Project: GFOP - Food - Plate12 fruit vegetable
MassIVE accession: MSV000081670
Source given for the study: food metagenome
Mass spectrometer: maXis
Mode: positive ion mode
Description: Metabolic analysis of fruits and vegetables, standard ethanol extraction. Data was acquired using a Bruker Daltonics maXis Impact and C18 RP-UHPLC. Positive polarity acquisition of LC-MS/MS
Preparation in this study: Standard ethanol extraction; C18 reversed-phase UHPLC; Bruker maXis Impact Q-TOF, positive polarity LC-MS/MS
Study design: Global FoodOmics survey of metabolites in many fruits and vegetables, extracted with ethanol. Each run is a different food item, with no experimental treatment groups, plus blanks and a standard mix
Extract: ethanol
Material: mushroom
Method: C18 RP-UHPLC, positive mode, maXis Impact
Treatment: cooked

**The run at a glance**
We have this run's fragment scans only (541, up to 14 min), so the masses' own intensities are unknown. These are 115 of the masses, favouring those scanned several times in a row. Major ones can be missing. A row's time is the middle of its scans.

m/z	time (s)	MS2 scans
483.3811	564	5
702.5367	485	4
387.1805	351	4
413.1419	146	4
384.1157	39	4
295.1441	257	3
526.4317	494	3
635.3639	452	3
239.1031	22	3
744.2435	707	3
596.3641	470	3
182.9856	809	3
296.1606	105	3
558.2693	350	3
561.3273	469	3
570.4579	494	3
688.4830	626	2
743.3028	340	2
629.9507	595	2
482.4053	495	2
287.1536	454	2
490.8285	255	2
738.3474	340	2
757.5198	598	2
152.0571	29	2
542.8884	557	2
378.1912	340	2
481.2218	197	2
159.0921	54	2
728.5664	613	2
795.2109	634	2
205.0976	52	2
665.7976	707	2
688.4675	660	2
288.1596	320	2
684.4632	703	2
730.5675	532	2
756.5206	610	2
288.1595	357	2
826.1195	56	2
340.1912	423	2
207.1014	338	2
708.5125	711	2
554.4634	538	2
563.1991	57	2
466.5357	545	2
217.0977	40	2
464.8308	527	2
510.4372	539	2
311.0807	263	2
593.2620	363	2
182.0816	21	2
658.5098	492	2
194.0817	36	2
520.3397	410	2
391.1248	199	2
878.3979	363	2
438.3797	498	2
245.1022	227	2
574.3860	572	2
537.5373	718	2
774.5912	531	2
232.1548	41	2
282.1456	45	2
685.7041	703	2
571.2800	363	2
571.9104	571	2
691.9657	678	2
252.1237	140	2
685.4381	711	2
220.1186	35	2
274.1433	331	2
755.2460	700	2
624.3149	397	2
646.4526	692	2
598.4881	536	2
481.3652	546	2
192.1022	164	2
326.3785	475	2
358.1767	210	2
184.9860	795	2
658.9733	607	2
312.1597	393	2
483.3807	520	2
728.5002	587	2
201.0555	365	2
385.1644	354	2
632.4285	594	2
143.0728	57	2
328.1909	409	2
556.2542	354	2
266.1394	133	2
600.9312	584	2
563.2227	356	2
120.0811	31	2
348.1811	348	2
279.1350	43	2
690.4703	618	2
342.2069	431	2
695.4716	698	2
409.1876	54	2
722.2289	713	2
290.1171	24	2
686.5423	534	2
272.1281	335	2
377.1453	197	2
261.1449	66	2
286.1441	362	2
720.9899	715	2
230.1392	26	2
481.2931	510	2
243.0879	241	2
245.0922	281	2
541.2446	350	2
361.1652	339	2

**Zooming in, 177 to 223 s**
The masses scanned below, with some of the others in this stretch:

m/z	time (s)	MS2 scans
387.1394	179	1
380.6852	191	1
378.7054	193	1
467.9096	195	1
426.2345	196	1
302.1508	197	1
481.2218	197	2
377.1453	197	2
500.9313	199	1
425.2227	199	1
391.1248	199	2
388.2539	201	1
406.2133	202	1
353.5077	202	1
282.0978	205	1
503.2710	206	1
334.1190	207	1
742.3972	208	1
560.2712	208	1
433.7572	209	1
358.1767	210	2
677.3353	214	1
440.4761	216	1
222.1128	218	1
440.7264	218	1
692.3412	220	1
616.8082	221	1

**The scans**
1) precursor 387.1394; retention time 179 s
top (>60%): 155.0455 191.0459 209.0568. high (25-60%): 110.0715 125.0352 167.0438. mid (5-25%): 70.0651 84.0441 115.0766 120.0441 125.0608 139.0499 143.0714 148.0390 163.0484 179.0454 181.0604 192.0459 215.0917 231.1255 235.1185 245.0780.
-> Low-mass fragments fit 143.0714 C7H11O3+, 139.0499 C6H7N2O2+, 125.0608 C7H9O2+, 84.0441 C4H6NO+, 70.0651 C4H8N+.

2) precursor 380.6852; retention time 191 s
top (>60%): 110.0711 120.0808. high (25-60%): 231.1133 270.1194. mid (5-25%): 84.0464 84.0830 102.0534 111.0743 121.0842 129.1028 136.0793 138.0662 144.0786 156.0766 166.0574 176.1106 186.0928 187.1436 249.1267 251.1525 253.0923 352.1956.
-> Low-mass fragments fit 156.0766 C6H10N3O2+, 129.1028 C6H13N2O+, 120.0808 C8H10N+, 110.0711 C5H8N3+.

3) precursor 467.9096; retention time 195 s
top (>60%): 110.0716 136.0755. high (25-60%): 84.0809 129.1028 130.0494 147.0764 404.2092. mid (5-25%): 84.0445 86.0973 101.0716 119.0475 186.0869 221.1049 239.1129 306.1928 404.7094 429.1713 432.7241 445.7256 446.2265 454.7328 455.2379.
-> Low-mass fragments fit 147.0764 C5H11N2O3+, 130.0494 C5H8NO3+, 129.1028 C6H13N2O+, 101.0716 C4H9N2O+, 86.0973 C5H12N+, 84.0809 C5H10N+, 84.0445 C4H6NO+.

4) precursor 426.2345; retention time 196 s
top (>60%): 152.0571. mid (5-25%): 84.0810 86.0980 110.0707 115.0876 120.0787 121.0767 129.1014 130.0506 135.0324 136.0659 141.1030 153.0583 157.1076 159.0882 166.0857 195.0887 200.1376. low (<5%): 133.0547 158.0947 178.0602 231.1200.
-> Low-mass fragments fit 141.1030 C7H13N2O+, 130.0506 C5H8NO3+, 115.0876 C5H11N2O+, 110.0707 C5H8N3+, 84.0810 C5H10N+.

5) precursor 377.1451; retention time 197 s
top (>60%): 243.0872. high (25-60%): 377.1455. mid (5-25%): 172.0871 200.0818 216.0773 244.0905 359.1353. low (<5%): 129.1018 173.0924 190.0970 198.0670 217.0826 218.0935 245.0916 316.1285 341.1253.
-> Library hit: Riboflavin; C17H20N4O6; [M+H]+; OC(C(O)CO)C(O)Cn1c2nc(=O)[nH]c(=O)c-2nc2cc(C)c(C)cc21. Class: Organoheterocyclic compounds / Pteridines and derivatives.
Assigned peaks:
  172.0871 C10H10N3+
  198.0670 C11H8N3O+ loss of C6H13NO5
  200.0818 C11H10N3O+ loss of C6H11NO5
  316.1285 C16H18N3O4+ loss of CH3NO2
  341.1253 C17H17N4O4+ loss of 2 H2O
  359.1353 C17H19N4O5+ loss of H2O
  377.1455 C17H21N4O6+ precursor

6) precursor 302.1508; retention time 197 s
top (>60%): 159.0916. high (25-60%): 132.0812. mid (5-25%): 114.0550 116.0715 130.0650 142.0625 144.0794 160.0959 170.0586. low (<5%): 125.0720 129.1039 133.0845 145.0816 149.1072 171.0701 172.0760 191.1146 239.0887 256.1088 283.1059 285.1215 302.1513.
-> C16H19N3O3, [M+H]+: trp-pro or an isomer (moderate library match). C(=O)(O)C1CCCN1C(=O)C(N)Cc1c[nH]c2ccccc12. Compound class: Organic acids and derivatives / Carboxylic acids and derivatives.
Assigned peaks:
  132.0812 C9H10N+ loss of C7H10N2O3
  159.0916 C10H11N2+ loss of C6H9NO3
  302.1513 C16H20N3O3+ precursor

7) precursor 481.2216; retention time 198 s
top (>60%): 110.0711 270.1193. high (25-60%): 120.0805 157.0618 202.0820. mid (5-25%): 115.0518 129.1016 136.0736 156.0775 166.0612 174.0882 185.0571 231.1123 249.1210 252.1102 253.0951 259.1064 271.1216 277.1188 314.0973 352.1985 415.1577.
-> Low-mass fragments fit 120.0805 C8H10N+, 110.0711 C5H8N3+.

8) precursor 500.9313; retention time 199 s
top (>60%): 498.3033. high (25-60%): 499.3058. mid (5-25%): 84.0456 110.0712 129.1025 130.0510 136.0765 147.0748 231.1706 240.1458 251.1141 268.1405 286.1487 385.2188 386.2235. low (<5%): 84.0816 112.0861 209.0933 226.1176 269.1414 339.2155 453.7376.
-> Low-mass fragments fit 136.0765 C8H10NO+, 130.0510 C5H8NO3+, 110.0712 C5H8N3+.

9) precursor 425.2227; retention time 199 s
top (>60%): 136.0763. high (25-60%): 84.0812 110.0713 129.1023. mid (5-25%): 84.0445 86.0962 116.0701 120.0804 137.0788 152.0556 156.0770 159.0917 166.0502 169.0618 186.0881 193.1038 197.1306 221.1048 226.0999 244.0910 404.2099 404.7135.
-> Low-mass fragments fit 159.0917 C10H11N2+, 136.0763 C8H10NO+, 120.0804 C8H10N+, 116.0701 C5H10NO2+, 110.0713 C5H8N3+, 86.0962 C5H12N+, 84.0812 C5H10N+, 84.0445 C4H6NO+.

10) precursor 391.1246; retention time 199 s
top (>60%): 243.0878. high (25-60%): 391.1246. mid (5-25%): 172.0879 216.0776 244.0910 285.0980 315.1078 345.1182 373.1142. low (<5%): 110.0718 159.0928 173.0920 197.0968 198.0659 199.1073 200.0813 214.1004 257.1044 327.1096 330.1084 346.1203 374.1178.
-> Tentatively Cc1cc2nc3c(=O)[nH]c(=O)nc-3n(CC(O)C(O)C(O)C(=O)O)c2cc1C (C17H18N4O7, [M+H]+). Class: Pteridines and derivatives.
Assigned peaks:
  172.0879 C10H10N3+
  198.0659 C11H8N3O+ loss of C6H11NO6
  200.0813 C11H10N3O+ loss of C6H9NO6
  216.0776 C11H10N3O2+ loss of C6H9NO5
  315.1078 C15H15N4O4+ loss of C2H4O3
  345.1182 C16H17N4O5+ loss of CH2O2
  373.1142 C17H17N4O6+ loss of H2O
  391.1246 C17H19N4O7+ precursor
Structure candidates for C17H18N4O7 [M+H]+, most likely first:
  Cc1cc2nc3c(=O)[nH]c(=O)nc-3n(CC(O)C(O)C(O)C(=O)O)c2cc1C: 65%
  something else: 35%

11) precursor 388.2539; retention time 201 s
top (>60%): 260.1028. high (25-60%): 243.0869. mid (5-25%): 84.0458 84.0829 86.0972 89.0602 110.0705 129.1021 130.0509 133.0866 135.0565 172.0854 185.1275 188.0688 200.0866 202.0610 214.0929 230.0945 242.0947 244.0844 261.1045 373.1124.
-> Low-mass fragments fit 133.0866 C6H13O3+, 130.0509 C5H8NO3+, 89.0602 C4H9O2+, 86.0972 C5H12N+.

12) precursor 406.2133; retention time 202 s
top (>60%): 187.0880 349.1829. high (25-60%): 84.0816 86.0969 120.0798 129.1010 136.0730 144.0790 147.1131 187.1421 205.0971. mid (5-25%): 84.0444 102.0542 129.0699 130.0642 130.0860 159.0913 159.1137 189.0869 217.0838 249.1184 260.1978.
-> Low-mass fragments fit 159.0913 C10H11N2+, 129.0699 C10H9+, 102.0542 C4H8NO2+, 86.0969 C5H12N+, 84.0816 C5H10N+, 84.0444 C4H6NO+.

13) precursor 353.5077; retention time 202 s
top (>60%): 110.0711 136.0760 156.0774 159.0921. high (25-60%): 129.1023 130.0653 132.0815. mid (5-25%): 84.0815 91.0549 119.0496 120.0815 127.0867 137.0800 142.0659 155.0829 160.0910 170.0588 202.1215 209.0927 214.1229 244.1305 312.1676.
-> Low-mass fragments fit 142.0659 C10H8N+, 132.0815 C9H10N+, 130.0653 C9H8N+, 120.0815 C8H10N+, 110.0711 C5H8N3+, 91.0549 C7H7+, 84.0815 C5H10N+.

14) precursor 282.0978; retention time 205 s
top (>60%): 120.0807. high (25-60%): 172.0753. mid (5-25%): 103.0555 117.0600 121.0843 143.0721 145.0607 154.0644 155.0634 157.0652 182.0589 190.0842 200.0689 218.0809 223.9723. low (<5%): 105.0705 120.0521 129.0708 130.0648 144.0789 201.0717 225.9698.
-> Ion C13H16NO6+, likely [M+H]+ of C13H15NO6; structure open. Class: Carboxylic acids and derivatives.
Assigned peaks:
  120.0807 C8H10N+ loss of C5H6O6
  129.0708 C10H9+ loss of C3H7NO6
  130.0648 C9H8N+ loss of C4H8O6
  154.0644 C11H8N+
  157.0652 C11H9O+ loss of C2H7NO5
  172.0753 C11H10NO+ loss of C2H6O5
  200.0689 C9H12O5+•
  218.0809 C12H12NO3+ loss of CH2O2 + H2O
Structure candidates for C13H15NO6 [M+H]+, most likely first:
  O=C(O)CC(O)C(=O)NC(Cc1ccccc1)C(=O)O (in silico): 13%
  O=C(CC(O)C(=O)O)NC(Cc1ccccc1)C(=O)O (in silico): 7%
  something else: 80%

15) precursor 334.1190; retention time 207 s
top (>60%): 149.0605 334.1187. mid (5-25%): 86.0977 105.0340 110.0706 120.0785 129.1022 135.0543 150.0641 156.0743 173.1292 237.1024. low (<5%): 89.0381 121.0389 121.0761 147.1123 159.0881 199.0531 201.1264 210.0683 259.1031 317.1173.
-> Tentative composition C19H16N3O3+.
Assigned peaks:
  89.0381 C7H5+
  105.0340 C7H5O+
  110.0706 C5H8N3+
  121.0389 C6H5N2O+
  121.0761 C7H9N2+
  149.0605 C9H9O2+ loss of C10H7N3O
  237.1024 C15H13N2O+ loss of C4H3NO2
  334.1187 C19H16N3O3+ precursor

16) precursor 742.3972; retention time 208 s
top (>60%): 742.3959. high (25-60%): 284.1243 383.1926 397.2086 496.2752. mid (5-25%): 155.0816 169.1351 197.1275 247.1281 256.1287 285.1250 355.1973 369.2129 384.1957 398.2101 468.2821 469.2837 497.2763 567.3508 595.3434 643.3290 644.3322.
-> Tentatively CCC(C)C(NC(=O)C(CCC(=O)O)NC(=O)CNC(=O)C1CCCN1C(=O)C(N)C(C)C)C(=O)NC(C(=O)NC(CCC(=O)O)C(=O)O)C(C)C or a related isomer (C33H55N7O12, [M+H]+).
Assigned peaks:
  155.0816 C7H11N2O2+
  197.1275 C8H15N5O+•
  256.1287 C11H18N3O4+
  643.3290 C28H47N6O11+ loss of C5H9NO
  742.3959 C33H56N7O12+ precursor

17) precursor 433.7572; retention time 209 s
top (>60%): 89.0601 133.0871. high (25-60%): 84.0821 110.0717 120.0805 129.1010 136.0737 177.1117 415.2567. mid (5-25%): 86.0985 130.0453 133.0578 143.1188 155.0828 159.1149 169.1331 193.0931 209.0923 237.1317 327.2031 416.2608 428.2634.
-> Low-mass fragments fit 143.1188 C7H15N2O+, 133.0871 C6H13O3+, 120.0805 C8H10N+, 89.0601 C4H9O2+.

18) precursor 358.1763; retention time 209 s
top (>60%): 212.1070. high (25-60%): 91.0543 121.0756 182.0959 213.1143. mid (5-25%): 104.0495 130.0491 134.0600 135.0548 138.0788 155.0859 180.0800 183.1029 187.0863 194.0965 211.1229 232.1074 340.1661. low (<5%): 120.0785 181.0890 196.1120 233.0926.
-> Tentative composition C19H24N3O4+.
Assigned peaks:
  91.0543 C7H7+
  104.0495 C7H6N+
  121.0756 C7H9N2+
  130.0491 C5H8NO3+
  134.0600 C8H8NO+
  135.0548 C7H7N2O+
  138.0788 C7H10N2O+•
  155.0859 C12H11+
  180.0800 C13H10N+ loss of C6H14N2O4
  182.0959 C13H12N+ loss of C6H12N2O4
  183.1029 C10H15O3+ loss of C9H9N3O
  187.0863 C11H11N2O+ loss of C8H13NO3
  194.0965 C14H12N+ loss of C5H12N2O4
  211.1229 C14H15N2+ loss of C5H9NO4
  212.1070 C14H14NO+ loss of C5H10N2O3
  213.1143 C14H15NO+•
  232.1074 C12H14N3O2+ loss of C7H10O2
  233.0926 C12H13N2O3+ loss of C7H11NO
  340.1661 C19H22N3O3+ loss of H2O

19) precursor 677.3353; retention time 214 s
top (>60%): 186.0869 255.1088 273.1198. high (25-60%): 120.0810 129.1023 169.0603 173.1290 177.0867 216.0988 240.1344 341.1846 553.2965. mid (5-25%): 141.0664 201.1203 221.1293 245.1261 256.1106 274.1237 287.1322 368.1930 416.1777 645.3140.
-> Low-mass fragments fit 169.0603 C7H9N2O3+, 120.0810 C8H10N+.

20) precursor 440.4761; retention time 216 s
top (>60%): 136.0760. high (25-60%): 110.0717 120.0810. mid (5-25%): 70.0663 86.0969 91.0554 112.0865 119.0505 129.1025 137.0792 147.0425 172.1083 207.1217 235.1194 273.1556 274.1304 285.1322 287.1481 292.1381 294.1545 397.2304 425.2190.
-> Low-mass fragments fit 120.0810 C8H10N+, 112.0865 C5H10N3+, 86.0969 C5H12N+.

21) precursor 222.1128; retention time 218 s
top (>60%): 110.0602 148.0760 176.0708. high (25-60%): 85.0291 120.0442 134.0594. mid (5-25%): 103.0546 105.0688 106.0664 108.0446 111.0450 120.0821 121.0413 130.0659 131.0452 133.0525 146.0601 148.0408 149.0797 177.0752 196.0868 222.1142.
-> Ion C12H16NO3+, likely [M+H]+ of C12H15NO3; structure open.
Assigned peaks:
  85.0291 C4H5O2+ loss of C8H11NO
  103.0546 C8H7+ loss of C4H9NO3
  108.0446 C6H6NO+ loss of C6H10O2
  110.0602 C6H8NO+ loss of C6H8O2
  111.0450 C6H7O2+ loss of C6H9NO
  120.0442 C7H6NO+ loss of C5H10O2
  130.0659 C9H8N+ loss of C3H8O3
  133.0525 C8H7NO+•
  134.0594 C8H8NO+ loss of C4H8O2
  146.0601 C9H8NO+ loss of C3H8O2
  148.0760 C9H10NO+ loss of C3H6O2
  176.0708 C10H10NO2+ loss of C2H6O
  222.1142 C12H16NO3+ precursor

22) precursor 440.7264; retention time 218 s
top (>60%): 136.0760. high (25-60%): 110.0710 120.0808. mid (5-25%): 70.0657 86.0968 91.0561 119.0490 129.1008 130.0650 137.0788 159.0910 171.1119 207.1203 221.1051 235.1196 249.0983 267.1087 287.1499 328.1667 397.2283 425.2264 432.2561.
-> Low-mass fragments fit 159.0910 C10H11N2+, 130.0650 C9H8N+, 120.0808 C8H10N+, 110.0710 C5H8N3+, 86.0968 C5H12N+, 70.0657 C4H8N+.

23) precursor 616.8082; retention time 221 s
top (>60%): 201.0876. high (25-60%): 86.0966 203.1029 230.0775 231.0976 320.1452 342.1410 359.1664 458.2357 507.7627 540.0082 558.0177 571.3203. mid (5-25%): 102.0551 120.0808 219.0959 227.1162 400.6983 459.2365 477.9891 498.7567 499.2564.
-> Low-mass fragments fit 120.0808 C8H10N+, 102.0551 C4H8NO2+, 86.0966 C5H12N+.

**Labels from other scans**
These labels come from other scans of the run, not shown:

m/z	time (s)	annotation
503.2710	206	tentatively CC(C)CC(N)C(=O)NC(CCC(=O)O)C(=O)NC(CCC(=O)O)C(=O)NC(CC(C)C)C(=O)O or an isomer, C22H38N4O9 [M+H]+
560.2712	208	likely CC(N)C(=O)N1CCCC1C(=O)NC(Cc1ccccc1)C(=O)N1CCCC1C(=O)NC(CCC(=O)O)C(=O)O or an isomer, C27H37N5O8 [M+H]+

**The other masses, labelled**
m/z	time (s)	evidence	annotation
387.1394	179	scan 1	unlabelled
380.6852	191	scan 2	unlabelled
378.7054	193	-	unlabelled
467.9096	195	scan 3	unlabelled
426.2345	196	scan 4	unlabelled
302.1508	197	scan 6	tentatively trp-pro or an isomer, C16H19N3O3 [M+H]+
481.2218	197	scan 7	unlabelled
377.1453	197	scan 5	putatively Riboflavin, C17H20N4O6 [M+H]+
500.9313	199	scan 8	unlabelled
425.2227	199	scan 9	unlabelled
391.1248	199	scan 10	tentatively Cc1cc2nc3c(=O)[nH]c(=O)nc-3n(CC(O)C(O)C(O)C(=O)O)c2cc1C, C17H18N4O7 [M+H]+
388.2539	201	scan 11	unlabelled
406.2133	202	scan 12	unlabelled
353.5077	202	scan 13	unlabelled
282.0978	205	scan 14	probably C13H15NO6 [M+H]+
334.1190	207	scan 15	tentatively C19H16N3O3+
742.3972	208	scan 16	tentatively CCC(C)C(NC(=O)C(CCC(=O)O)NC(=O)CNC(=O)C1CCCN1C(=O)C(N)C(C)C)C(=O)NC(C(=O)NC(CCC(=O)O)C(=O)O)C(C)C or an isomer, C33H55N7O12 [M+H]+
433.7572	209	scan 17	unlabelled
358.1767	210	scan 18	tentatively C19H24N3O4+
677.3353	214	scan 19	unlabelled
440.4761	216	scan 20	unlabelled
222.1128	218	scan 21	probably C12H15NO3 [M+H]+
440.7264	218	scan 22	unlabelled
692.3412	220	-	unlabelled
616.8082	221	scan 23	unlabelled